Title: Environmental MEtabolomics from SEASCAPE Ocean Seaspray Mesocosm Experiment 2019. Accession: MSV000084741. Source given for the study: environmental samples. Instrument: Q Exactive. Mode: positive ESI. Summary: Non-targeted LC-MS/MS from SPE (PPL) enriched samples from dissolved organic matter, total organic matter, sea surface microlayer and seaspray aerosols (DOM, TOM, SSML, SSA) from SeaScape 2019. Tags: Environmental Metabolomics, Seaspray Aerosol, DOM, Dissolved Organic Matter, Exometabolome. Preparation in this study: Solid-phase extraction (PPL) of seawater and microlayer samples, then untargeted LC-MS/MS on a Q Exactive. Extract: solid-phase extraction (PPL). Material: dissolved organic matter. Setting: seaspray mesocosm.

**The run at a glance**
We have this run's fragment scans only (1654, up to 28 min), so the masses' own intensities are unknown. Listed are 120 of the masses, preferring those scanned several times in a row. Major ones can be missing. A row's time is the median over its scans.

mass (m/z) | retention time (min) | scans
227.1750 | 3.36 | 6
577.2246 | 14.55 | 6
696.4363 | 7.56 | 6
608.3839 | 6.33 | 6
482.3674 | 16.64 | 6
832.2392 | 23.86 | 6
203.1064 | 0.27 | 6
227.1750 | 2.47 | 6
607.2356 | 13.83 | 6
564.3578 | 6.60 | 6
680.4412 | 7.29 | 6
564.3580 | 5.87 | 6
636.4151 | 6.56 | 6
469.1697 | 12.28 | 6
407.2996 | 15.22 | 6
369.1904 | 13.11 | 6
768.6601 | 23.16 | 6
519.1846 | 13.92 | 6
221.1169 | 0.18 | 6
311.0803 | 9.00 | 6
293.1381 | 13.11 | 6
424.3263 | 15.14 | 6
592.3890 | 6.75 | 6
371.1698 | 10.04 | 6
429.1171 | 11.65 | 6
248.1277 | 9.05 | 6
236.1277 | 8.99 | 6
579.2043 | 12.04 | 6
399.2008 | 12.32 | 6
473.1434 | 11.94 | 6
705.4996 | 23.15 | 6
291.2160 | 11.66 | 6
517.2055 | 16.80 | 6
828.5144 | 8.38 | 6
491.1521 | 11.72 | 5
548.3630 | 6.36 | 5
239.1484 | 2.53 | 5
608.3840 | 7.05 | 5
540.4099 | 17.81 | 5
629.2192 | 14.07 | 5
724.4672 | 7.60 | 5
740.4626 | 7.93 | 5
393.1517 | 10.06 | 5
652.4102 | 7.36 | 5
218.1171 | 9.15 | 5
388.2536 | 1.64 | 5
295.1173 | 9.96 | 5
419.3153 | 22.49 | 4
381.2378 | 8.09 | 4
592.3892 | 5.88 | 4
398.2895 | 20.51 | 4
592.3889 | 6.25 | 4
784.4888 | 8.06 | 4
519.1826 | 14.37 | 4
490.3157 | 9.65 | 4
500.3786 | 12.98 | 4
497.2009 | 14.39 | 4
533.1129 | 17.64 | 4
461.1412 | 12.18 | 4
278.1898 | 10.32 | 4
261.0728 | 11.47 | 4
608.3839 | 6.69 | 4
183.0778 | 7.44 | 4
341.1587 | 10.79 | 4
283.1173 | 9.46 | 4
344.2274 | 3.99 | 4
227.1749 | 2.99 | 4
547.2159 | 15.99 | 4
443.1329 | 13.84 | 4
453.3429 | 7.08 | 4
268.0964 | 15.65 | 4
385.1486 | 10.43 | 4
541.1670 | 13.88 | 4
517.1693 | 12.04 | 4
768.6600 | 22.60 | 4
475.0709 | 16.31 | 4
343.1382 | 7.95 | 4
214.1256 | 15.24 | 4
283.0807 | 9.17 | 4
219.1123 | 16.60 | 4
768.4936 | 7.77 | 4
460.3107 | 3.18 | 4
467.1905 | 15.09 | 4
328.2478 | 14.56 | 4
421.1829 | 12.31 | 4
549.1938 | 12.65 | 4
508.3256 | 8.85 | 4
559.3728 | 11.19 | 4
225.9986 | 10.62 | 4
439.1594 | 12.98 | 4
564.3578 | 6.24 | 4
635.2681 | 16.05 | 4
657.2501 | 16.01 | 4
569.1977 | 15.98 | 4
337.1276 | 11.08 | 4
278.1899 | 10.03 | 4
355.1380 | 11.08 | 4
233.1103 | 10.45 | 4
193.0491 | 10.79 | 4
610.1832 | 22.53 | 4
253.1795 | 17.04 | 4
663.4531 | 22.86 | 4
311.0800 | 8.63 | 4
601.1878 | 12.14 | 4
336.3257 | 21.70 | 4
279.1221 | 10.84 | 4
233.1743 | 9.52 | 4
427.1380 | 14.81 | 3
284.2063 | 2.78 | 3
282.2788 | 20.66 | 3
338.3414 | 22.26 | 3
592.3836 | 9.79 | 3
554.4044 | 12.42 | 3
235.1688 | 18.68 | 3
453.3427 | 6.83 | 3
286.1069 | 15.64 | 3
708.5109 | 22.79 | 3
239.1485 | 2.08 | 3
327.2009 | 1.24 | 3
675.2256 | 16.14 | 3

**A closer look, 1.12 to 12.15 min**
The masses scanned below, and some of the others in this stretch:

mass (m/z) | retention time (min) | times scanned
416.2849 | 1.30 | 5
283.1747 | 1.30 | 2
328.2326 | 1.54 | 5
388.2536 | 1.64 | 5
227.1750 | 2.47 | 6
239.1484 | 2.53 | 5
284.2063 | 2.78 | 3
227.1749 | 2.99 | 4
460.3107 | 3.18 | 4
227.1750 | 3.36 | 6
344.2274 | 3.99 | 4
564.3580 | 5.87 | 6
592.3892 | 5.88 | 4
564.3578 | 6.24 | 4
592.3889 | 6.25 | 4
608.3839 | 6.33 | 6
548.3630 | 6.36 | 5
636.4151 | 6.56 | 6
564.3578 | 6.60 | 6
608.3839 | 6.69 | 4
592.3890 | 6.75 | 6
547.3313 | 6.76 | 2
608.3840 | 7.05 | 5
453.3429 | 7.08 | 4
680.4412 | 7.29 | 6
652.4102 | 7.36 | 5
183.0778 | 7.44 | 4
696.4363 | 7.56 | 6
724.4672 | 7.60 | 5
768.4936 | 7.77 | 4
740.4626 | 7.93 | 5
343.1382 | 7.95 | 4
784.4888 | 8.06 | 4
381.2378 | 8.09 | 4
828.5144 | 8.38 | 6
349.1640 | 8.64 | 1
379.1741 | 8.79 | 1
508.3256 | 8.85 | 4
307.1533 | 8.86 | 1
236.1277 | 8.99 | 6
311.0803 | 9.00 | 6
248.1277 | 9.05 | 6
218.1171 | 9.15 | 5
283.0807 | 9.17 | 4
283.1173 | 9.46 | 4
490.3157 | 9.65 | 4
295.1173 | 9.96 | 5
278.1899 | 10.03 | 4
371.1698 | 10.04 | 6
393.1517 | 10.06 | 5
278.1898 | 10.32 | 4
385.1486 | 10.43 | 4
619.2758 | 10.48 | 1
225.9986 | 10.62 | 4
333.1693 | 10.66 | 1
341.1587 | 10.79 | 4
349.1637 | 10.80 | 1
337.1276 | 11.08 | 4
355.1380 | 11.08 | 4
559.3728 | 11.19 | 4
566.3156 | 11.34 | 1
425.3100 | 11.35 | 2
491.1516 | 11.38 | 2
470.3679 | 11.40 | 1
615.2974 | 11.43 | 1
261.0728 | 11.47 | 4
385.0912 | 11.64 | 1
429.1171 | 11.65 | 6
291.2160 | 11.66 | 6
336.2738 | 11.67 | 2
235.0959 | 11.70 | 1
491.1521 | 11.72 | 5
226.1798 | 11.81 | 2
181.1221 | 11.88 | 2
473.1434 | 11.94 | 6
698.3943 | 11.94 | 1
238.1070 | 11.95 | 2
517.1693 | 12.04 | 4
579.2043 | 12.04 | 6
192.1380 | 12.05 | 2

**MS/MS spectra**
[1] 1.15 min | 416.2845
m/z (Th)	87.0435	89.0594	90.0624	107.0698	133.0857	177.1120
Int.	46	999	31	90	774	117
C18H42NO9+; most likely C18H38O9 as [M+NH4]+. No structure assigned. Likely class: Organooxygen compounds.
Chance of each structure for C18H38O9 [M+NH4]+:
- 0.41 3,6,9,12,15,18,21,24-octaoxahexacosan-1-ol, CCOCCOCCOCCOCCOCCOCCOCCOCCO
- 0.59 other
Peak formulas, by exact mass:
- 87.0435 C4H7O2+
- 89.0594 C4H9O2+
- 107.0698 C4H11O3+
- 133.0857 C6H13O3+
- 177.1120 C8H17O4+

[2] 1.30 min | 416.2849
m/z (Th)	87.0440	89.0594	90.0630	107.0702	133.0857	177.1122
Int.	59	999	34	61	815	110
C18H42NO9+; most likely C18H38O9 as [M+NH4]+. No structure assigned. Likely class: Organooxygen compounds.
Chance of each structure for C18H38O9 [M+NH4]+:
- 0.41 3,6,9,12,15,18,21,24-octaoxahexacosan-1-ol, CCOCCOCCOCCOCCOCCOCCOCCOCCO
- 0.59 other
Peak formulas, by exact mass:
- 87.0440 C4H7O2+
- 89.0594 C4H9O2+
- 107.0702 C4H11O3+
- 133.0857 C6H13O3+
- 177.1122 C8H17O4+

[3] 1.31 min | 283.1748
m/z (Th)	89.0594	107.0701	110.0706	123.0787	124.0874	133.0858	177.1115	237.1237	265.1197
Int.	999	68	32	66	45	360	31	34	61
Likely Hexaethylene glycol, OCCOCCOCCOCCOCCOCCO or a close isomer (C12H26O7, [M+H]+).
Chance of each structure for C12H26O7 [M+H]+:
- 0.41 Hexaethylene glycol, OCCOCCOCCOCCOCCOCCO
- 0.59 other
Peak formulas, by exact mass:
- 89.0594 C4H9O2+
- 107.0701 C4H11O3+
- 133.0858 C6H13O3+

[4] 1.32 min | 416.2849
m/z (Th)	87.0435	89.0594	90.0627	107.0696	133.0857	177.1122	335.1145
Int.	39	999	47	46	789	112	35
C18H42NO9+; most likely C18H38O9 as [M+NH4]+. No structure assigned.
Chance of each structure for C18H38O9 [M+NH4]+:
- 0.41 3,6,9,12,15,18,21,24-octaoxahexacosan-1-ol, CCOCCOCCOCCOCCOCCOCCOCCOCCO
- 0.59 other
Peak formulas, by exact mass:
- 89.0594 C4H9O2+
- 107.0696 C4H11O3+
- 133.0857 C6H13O3+
- 177.1122 C8H17O4+

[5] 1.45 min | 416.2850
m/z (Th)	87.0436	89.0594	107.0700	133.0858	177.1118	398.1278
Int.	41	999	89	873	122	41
C18H42NO9+; most likely C18H38O9 as [M+NH4]+. No structure assigned.
Chance of each structure for C18H38O9 [M+NH4]+:
- 0.41 3,6,9,12,15,18,21,24-octaoxahexacosan-1-ol, CCOCCOCCOCCOCCOCCOCCOCCOCCO
- 0.59 other
Peak formulas, by exact mass:
- 87.0436 C4H7O2+
- 89.0594 C4H9O2+
- 107.0700 C4H11O3+
- 133.0858 C6H13O3+
- 177.1118 C8H17O4+

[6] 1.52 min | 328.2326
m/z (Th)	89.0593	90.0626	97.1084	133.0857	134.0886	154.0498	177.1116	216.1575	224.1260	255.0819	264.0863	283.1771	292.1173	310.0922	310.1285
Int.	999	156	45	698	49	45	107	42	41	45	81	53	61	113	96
Tentatively CCOCCOCCOCCOCCOCCOCCO (C14H30O7, [M+NH4]+). A better scan would help confirm this.
Chance of each structure for C14H30O7 [M+NH4]+:
- 0.53 CCOCCOCCOCCOCCOCCOCCO
- 0.47 other
Peak formulas, by exact mass:
- 89.0593 C4H9O2+
- 133.0857 C6H13O3+
- 177.1116 C8H17O4+

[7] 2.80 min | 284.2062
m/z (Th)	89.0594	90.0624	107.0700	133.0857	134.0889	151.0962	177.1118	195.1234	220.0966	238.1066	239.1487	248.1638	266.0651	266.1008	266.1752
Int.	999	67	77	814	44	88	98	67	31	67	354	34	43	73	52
C12H30NO6+; most likely C12H26O6 as [M+NH4]+. No structure assigned. Likely class: Organooxygen compounds.
Chance of each structure for C12H26O6 [M+NH4]+:
- 0.41 3,6,9,12,15-Pentaoxaheptadecan-1-ol, CCOCCOCCOCCOCCOCCO
- 0.59 other
Peak formulas, by exact mass:
- 89.0594 C4H9O2+
- 107.0700 C4H11O3+
- 133.0857 C6H13O3+
- 151.0962 C6H15O4+
- 239.1487 C10H23O6+ (loss of C2H7N)

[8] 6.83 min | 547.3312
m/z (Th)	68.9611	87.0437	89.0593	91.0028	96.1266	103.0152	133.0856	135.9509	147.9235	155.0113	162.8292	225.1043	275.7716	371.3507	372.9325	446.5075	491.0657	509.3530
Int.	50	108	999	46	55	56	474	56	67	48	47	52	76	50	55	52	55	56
Composition C24H51O13+; not identified further. This ion alone may not settle the call.
Peak formulas, by exact mass:
- 87.0437 C4H7O2+
- 89.0593 C4H9O2+
- 91.0028 C2H3O4+
- 133.0856 C6H13O3+

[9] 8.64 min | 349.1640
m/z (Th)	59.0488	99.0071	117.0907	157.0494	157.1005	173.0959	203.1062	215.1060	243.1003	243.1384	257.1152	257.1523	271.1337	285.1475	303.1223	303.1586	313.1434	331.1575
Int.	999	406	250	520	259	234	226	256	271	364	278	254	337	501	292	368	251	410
C19H25O6+; most likely C19H24O6 as [M+H]+. No structure assigned.
Chance of each structure for C19H24O6 [M+H]+:
- 0.09 C=C(C)C1CC=C2C(=O)OC(CC3(C)CC(=O)C(CC(=O)C1)O3)C2O
- 0.05 Eurycomalactone, CC1=CC(=O)C(O)C2(C)C1CC(=O)C1(C)C3C(=O)OC(C3C)C(O)C12
- 0.05 Eremantholide A, CC1=CC2OC(=O)C3(C)C2C(CC2(C)OC1=CC2=O)OC3(O)C(C)C
- 0.81 other
Peak formulas, by exact mass:
- 59.0488 C3H7O+
- 99.0071 C4H3O3+
- 117.0907 C6H13O2+
- 157.0494 C7H9O4+
- 157.1005 C12H13+
- 173.0959 C12H13O+
- 203.1062 C13H15O2+
- 215.1060 C14H15O2+
- 243.1003 C15H15O3+
- 243.1384 C16H19O2+
- 257.1523 C17H21O2+ (loss of C2H4O4)
- 285.1475 C18H21O3+ (loss of CH2O2 + H2O)
- 303.1223 C17H19O5+ (loss of C2H6O)
- 303.1586 C18H23O4+ (loss of CH2O2)
- 313.1434 C19H21O4+ (loss of 2 H2O)

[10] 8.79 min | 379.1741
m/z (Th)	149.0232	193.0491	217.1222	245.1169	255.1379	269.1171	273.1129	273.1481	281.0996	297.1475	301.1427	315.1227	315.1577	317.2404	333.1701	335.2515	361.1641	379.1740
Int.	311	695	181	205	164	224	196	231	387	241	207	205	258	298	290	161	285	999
C20H27O7+; most likely C20H26O7 as [M+H]+. No structure assigned.
Chance of each structure for C20H26O7 [M+H]+:
- 0.19 Chaparrinone, CC1=CC(=O)C(O)C2(C)C1CC1OC(=O)CC3C(C)C(O)C4(O)OCC13C42
- 0.81 other
Peak formulas, by exact mass:
- 149.0232 C8H5O3+
- 193.0491 C10H9O4+
- 217.1222 C14H17O2+
- 245.1169 C15H17O3+
- 255.1379 C17H19O2+
- 269.1171 C17H17O3+
- 273.1481 C17H21O3+
- 297.1475 C19H21O3+
- 301.1427 C18H21O4+ (loss of C2H6O3)
- 315.1227 C18H19O5+
- 315.1577 C19H23O4+ (loss of CH2O2 + H2O)
- 361.1641 C20H25O6+ (loss of H2O)
- 379.1740 C20H27O7+ (precursor)

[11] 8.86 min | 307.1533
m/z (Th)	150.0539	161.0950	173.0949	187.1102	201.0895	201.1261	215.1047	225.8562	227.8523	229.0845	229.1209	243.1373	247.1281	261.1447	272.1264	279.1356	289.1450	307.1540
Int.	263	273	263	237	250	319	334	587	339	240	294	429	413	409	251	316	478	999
Composition C17H23O5+; not identified further.

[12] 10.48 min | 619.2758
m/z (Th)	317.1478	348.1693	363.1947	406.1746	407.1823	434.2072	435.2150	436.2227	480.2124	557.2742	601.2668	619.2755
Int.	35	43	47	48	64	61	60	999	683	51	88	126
C33H39N4O8+; most likely C33H38N4O8 as [M+H]+. No structure assigned. Likely class: Tetrapyrroles and derivatives.
Peak formulas, by exact mass:
- 348.1693 C21H22N3O2+
- 363.1947 C24H27O3+
- 406.1746 C23H24N3O4+
- 434.2072 C25H28N3O4+
- 435.2150 C27H31O5+
- 436.2227 C25H30N3O4+
- 480.2124 C26H30N3O6+
- 557.2742 C32H37N4O5+ (loss of CH2O3)
- 619.2755 C33H39N4O8+ (precursor)

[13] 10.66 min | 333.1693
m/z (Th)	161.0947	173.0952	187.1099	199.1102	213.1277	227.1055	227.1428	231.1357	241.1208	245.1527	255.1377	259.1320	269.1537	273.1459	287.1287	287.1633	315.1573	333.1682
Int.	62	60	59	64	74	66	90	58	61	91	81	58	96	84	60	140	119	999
Composition C19H25O5+; not identified further.
Peak formulas, by exact mass:
- 173.0952 C12H13O+
- 213.1277 C15H17O+
- 227.1055 C15H15O2+
- 227.1428 C16H19O+
- 245.1527 C16H21O2+ (loss of C3H4O3)
- 255.1377 C17H19O2+ (loss of C2H6O3)
- 259.1320 C16H19O3+ (loss of C3H6O2)
- 269.1537 C18H21O2+ (loss of CH2O2 + H2O)
- 287.1633 C18H23O3+ (loss of CH2O2)
- 333.1682 C19H25O5+ (precursor)

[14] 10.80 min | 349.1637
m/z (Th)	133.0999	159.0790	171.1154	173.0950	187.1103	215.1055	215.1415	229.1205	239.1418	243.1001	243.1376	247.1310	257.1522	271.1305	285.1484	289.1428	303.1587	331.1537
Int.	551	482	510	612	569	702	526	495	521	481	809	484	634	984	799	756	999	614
Composition C19H25O6+; not identified further.
Peak formulas, by exact mass:
- 133.0999 C10H13+
- 173.0950 C12H13O+
- 215.1055 C14H15O2+
- 239.1418 C17H19O+
- 243.1001 C15H15O3+
- 243.1376 C16H19O2+
- 257.1522 C17H21O2+ (loss of C2H4O4)
- 285.1484 C18H21O3+ (loss of CH2O2 + H2O)
- 289.1428 C17H21O4+ (loss of C2H4O2)
- 303.1587 C18H23O4+ (loss of CH2O2)
- 331.1537 C19H23O5+ (loss of H2O)

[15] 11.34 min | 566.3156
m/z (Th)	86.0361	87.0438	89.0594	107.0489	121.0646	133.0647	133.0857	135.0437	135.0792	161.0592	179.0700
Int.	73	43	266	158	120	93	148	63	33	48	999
C26H48NO12+; most likely C26H44O12 as [M+NH4]+. No structure assigned.
Chance of each structure for C26H44O12 [M+NH4]+:
- 0.16 O=C(COc1ccccc1)OCCOCCOCCOCCOCCOCCOCCOCCOCCO (in silico)
- 0.84 other
Peak formulas, by exact mass:
- 87.0438 C4H7O2+
- 89.0594 C4H9O2+
- 107.0489 C7H7O+
- 121.0646 C8H9O+
- 133.0647 C9H9O+
- 133.0857 C6H13O3+
- 135.0437 C8H7O2+
- 161.0592 C10H9O2+
- 179.0700 C10H11O3+

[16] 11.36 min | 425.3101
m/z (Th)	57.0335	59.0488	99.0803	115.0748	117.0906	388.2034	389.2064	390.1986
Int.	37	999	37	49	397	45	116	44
C21H44O8, [M+H]+: PPG (7) or an isomer (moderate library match). CC(O)COC(C)COC(C)COC(C)COC(C)COC(C)COC(C)CO.
Peak formulas, by exact mass:
- 57.0335 C3H5O+
- 59.0488 C3H7O+
- 115.0748 C6H11O2+
- 117.0906 C6H13O2+

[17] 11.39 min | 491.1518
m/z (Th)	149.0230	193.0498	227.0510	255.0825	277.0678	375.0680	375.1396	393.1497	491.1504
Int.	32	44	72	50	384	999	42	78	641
C22H28NaO11+; most likely C22H28O11 as [M+Na]+. No structure assigned.
Peak formulas, by exact mass:
- 193.0498 C10H9O4+
- 255.0825 C10H16NaO6+
- 277.0678 C12H14NaO6+
- 375.0680 C16H16NaO9+
- 375.1396 C18H24NaO7+
- 491.1504 C22H28NaO11+ (precursor)

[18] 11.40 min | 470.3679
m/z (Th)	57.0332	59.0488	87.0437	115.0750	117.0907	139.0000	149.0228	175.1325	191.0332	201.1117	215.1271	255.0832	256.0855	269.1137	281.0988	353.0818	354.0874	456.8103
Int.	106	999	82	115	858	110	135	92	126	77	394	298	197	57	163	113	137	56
C23H52NO8+; most likely C23H48O8 as [M+NH4]+. No structure assigned.
Chance of each structure for C23H48O8 [M+NH4]+:
- 0.24 CCOC(C)COC(C)COC(C)COC(C)COC(C)COC(C)COC(C)CO
- 0.15 CCOCC(C)OCC(C)OCC(C)OCC(C)OCC(C)OCC(C)OCC(C)O
- 0.61 other
Peak formulas, by exact mass:
- 57.0332 C3H5O+
- 59.0488 C3H7O+
- 87.0437 C4H7O2+
- 115.0750 C6H11O2+
- 117.0907 C6H13O2+
- 175.1325 C9H19O3+
- 201.1117 C10H17O4+
- 215.1271 C11H19O4+

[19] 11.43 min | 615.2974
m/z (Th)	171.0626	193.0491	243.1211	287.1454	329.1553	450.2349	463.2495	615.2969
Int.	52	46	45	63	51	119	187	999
C28H48NaO13+; most likely C28H48O13 as [M+Na]+. No structure assigned. This ion alone may not settle the call.
Peak formulas, by exact mass:
- 171.0626 C6H12NaO4+
- 193.0491 C10H9O4+
- 287.1454 C12H24NaO6+
- 463.2495 C20H40NaO10+
- 615.2969 C28H48NaO13+ (precursor)

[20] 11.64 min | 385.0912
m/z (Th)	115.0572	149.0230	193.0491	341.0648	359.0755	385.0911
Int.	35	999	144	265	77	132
Composition C20H17O8+; not identified further.
Peak formulas, by exact mass:
- 149.0230 C8H5O3+
- 193.0491 C10H9O4+
- 341.0648 C18H13O7+ (loss of C2H4O)
- 359.0755 C18H15O8+ (loss of C2H2)
- 385.0911 C20H17O8+ (precursor)

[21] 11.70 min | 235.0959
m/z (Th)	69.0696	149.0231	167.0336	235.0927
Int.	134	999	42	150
Composition C13H15O4+; not identified further.
Peak formulas, by exact mass:
- 69.0696 C5H9+
- 149.0231 C8H5O3+ (loss of C5H10O)
- 167.0336 C8H7O4+ (loss of C5H8)

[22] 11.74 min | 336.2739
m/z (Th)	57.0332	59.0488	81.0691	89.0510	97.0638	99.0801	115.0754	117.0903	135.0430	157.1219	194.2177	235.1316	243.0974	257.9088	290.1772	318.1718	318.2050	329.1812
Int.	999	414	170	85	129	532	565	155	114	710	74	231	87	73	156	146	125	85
C17H38NO5+; most likely C17H34O5 as [M+NH4]+. No structure assigned.
Peak formulas, by exact mass:
- 57.0332 C3H5O+
- 59.0488 C3H7O+
- 81.0691 C6H9+
- 97.0638 C6H9O+
- 99.0801 C6H11O+
- 115.0754 C6H11O2+
- 117.0903 C6H13O2+
- 157.1219 C9H17O2+

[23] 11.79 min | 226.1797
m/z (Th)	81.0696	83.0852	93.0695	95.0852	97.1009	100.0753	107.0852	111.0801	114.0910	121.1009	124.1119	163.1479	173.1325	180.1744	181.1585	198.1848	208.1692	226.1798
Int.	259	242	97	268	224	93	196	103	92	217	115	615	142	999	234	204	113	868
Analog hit: Brassylic acid | O=C(O)CCCCCCCCCCCC(=O)O | [M+H-H2O]+ | delta -0.9840 | +HN -O. That gives C13H24NO2+. The link is tentative.
Peak formulas, by exact mass:
- 81.0696 C6H9+
- 83.0852 C6H11+
- 93.0695 C7H9+
- 95.0852 C7H11+
- 97.1009 C7H13+
- 100.0753 C5H10NO+
- 107.0852 C8H11+
- 111.0801 C7H11O+
- 114.0910 C6H12NO+
- 121.1009 C9H13+
- 124.1119 C8H14N+
- 163.1479 C12H19+ (loss of CH5NO2)
- 173.1325 C13H17+ (loss of 2 H2O + NH3)
- 180.1744 C12H22N+ (loss of CH2O2)
- 181.1585 C12H21O+ (loss of CH3NO)
- 208.1692 C13H22NO+ (loss of H2O)
- 226.1798 C13H24NO2+ (precursor)

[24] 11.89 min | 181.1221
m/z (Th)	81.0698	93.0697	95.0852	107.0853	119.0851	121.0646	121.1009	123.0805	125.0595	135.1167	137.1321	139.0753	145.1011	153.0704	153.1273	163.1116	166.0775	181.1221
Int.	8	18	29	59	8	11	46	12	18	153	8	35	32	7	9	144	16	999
[M+H]+ of Dihydroactinidiolide (C11H16O2); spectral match. CC1(C)CCCC2(C)OC(=O)C=C12.
Peak formulas, by exact mass:
- 81.0698 C6H9+
- 93.0697 C7H9+ (loss of C4H8O2)
- 95.0852 C7H11+ (loss of C4H6O2)
- 107.0853 C8H11+ (loss of C3H6O2)
- 119.0851 C9H11+ (loss of C2H6O2)
- 121.1009 C9H13+ (loss of C2H4O2)
- 123.0805 C8H11O+ (loss of C3H6O)
- 125.0595 C7H9O2+ (loss of C4H8)
- 135.1167 C10H15+ (loss of CH2O2)
- 137.1321 C10H17+ (loss of CO2)
- 139.0753 C8H11O2+ (loss of C3H6)
- 145.1011 C11H13+ (loss of 2 H2O)
- 153.1273 C10H17O+ (loss of CO)
- 163.1116 C11H15O+ (loss of H2O)
- 181.1221 C11H17O2+ (precursor)

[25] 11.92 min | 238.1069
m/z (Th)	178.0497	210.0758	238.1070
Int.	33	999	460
Composition C12H16NO4+; not identified further.
Chance of each structure for C12H15NO4 [M+H]+:
- 0.21 5-O-ethyl 3-O-methyl 2,6-dimethylpyridine-3,5-dicarboxylate, CCOC(=O)c1cc(C(=O)OC)c(C)nc1C
- 0.79 other
Peak formulas, by exact mass:
- 210.0758 C10H12NO4+ (loss of C2H4)
- 238.1070 C12H16NO4+ (precursor)

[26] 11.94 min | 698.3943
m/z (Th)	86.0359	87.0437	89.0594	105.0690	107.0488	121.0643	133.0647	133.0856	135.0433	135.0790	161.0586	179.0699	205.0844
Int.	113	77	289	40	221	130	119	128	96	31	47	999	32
C32H60NO15+; most likely C32H56O15 as [M+NH4]+. No structure assigned.
Chance of each structure for C32H56O15 [M+NH4]+:
- 0.19 O=C(COc1ccccc1)OCCOCCOCCOCCOCCOCCOCCOCCOCCOCCOCCOCCO (in silico)
- 0.81 other
Peak formulas, by exact mass:
- 87.0437 C4H7O2+
- 89.0594 C4H9O2+
- 105.0690 C8H9+
- 107.0488 C7H7O+
- 121.0643 C8H9O+
- 133.0647 C9H9O+
- 133.0856 C6H13O3+
- 135.0433 C8H7O2+
- 161.0586 C10H9O2+
- 179.0699 C10H11O3+

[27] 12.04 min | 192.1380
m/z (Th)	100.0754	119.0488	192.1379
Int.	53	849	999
Composition C12H18NO+; not identified further.
Peak formulas, by exact mass:
- 100.0754 C5H10NO+ (loss of C7H8)
- 119.0488 C8H7O+ (loss of C4H11N)
- 192.1379 C12H18NO+ (precursor)

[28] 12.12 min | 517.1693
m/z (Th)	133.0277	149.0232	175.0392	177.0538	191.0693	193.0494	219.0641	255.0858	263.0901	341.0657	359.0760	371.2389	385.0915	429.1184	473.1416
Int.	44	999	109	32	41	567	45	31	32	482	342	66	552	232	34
C26H29O11+; most likely C26H28O11 as [M+H]+. No structure assigned. Likely class: Carboxylic acids and derivatives.
Chance of each structure for C26H28O11 [M+H]+:
- 0.09 O=C1OCCOCCOCCOC(=O)c2ccc(cc2)C(=O)OCCOCCOC(=O)c2ccc1cc2 (in silico)
- 0.03 O=C1OCCOCCOCCOCCOC(=O)c2ccc(cc2)C(=O)OCCOC(=O)c2ccc1cc2 (in silico)
- 0.88 other
Peak formulas, by exact mass:
- 133.0277 C8H5O2+
- 149.0232 C8H5O3+
- 175.0392 C10H7O3+
- 191.0693 C11H11O3+
- 193.0494 C10H9O4+
- 219.0641 C12H11O4+
- 341.0657 C18H13O7+
- 359.0760 C18H15O8+
- 385.0915 C20H17O8+
- 429.1184 C22H21O9+ (loss of C4H8O2)

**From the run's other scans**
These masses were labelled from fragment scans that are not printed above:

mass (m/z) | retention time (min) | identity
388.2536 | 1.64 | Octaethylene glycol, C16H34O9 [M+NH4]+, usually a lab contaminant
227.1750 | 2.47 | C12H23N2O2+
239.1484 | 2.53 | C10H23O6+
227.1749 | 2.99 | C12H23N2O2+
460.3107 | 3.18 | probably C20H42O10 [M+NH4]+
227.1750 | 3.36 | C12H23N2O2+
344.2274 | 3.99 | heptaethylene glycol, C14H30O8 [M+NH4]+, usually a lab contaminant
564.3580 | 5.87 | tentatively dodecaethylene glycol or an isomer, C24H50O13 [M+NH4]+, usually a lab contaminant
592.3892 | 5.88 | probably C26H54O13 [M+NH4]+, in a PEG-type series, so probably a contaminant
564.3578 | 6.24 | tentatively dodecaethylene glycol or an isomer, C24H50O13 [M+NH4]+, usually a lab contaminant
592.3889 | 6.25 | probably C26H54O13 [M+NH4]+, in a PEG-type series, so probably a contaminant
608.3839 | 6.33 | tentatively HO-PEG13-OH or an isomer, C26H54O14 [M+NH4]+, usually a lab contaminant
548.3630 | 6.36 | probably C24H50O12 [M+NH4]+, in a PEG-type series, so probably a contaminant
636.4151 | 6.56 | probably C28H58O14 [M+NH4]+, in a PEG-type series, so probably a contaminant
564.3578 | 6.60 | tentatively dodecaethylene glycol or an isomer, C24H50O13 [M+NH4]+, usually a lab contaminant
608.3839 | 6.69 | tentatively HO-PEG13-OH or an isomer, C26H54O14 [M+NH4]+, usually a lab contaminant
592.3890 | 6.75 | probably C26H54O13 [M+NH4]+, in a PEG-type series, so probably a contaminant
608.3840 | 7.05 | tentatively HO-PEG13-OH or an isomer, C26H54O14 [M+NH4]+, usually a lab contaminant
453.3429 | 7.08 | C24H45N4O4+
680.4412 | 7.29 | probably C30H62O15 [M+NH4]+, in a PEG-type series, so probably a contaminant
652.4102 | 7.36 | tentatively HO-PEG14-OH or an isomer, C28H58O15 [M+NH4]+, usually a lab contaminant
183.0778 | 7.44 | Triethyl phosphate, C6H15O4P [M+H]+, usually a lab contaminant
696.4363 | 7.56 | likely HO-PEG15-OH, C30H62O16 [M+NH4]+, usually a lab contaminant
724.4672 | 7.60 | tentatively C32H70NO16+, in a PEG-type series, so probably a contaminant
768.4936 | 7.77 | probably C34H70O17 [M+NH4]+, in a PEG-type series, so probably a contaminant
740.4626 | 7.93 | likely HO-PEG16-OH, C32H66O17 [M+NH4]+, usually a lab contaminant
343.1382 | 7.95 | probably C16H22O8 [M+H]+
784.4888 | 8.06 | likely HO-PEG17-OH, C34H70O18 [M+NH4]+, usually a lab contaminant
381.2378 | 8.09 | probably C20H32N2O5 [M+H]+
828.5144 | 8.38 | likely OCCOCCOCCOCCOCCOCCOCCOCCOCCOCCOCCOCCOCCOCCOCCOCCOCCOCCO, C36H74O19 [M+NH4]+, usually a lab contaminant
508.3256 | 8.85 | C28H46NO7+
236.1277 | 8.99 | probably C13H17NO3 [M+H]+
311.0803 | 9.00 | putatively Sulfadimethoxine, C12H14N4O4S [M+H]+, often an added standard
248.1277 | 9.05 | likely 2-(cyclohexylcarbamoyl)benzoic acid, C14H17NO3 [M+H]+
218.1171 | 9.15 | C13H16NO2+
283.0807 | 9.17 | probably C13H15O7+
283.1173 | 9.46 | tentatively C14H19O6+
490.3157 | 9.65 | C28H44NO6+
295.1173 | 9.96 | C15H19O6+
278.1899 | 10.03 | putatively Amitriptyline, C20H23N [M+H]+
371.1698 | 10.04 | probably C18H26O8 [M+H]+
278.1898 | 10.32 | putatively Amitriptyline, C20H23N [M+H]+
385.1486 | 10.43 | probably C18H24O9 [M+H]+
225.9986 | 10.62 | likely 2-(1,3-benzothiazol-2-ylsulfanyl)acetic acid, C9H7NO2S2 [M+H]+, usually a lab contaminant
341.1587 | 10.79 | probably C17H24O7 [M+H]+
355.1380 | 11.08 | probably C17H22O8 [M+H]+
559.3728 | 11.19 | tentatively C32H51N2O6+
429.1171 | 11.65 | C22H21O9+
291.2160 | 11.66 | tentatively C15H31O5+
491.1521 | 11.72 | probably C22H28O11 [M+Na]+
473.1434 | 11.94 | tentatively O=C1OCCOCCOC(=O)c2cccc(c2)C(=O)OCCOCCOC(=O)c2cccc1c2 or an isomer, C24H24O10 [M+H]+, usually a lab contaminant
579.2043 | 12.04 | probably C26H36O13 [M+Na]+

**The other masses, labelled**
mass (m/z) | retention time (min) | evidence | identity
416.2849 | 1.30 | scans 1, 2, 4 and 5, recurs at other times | probably C18H38O9 [M+NH4]+ (perhaps background, or a peak's tail)
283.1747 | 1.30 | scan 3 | likely Hexaethylene glycol or an isomer, C12H26O7 [M+H]+, usually a lab contaminant
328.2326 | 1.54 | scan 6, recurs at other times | tentatively CCOCCOCCOCCOCCOCCOCCO, C14H30O7 [M+NH4]+, usually a lab contaminant (perhaps background, or a peak's tail)
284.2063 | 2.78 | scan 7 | probably C12H26O6 [M+NH4]+
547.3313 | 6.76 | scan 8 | probably C24H51O13+
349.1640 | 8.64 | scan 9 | probably C19H24O6 [M+H]+
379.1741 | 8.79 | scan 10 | probably C20H26O7 [M+H]+
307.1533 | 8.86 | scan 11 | probably C17H23O5+
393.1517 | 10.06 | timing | probably [M+Na]+ of the molecule that gives 371.1698 (C18H26O8)
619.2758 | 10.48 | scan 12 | probably C33H38N4O8 [M+H]+
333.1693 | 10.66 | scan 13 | C19H25O5+
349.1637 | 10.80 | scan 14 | C19H25O6+
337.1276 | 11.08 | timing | probably [M+H-H2O]+ of the molecule that gives 355.1380 (C17H22O8)
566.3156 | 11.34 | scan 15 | probably C26H44O12 [M+NH4]+
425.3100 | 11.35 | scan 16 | tentatively PPG (7) or an isomer, C21H44O8 [M+H]+, usually a lab contaminant
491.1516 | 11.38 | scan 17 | probably C22H28O11 [M+Na]+
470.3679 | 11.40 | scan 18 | probably C23H48O8 [M+NH4]+
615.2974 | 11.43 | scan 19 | probably C28H48O13 [M+Na]+
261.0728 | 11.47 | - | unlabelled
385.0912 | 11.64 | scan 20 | C20H17O8+
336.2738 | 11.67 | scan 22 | probably C17H34O5 [M+NH4]+
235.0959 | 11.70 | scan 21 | C13H15O4+
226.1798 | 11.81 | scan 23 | C13H24NO2+
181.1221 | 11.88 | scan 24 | putatively Dihydroactinidiolide, C11H16O2 [M+H]+
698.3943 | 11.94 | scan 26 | probably C32H56O15 [M+NH4]+
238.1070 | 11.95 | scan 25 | C12H16NO4+
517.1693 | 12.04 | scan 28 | probably C26H28O11 [M+H]+
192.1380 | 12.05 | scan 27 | C12H18NO+

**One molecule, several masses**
- At 10.04 min, 2 masses probably come from one molecule, C18H26O8: 371.1698 [M+H]+ and 393.1517 [M+Na]+.
- At 11.08 min, 2 masses probably come from one molecule, C17H22O8: 355.1380 [M+H]+ and 337.1276 [M+H-H2O]+.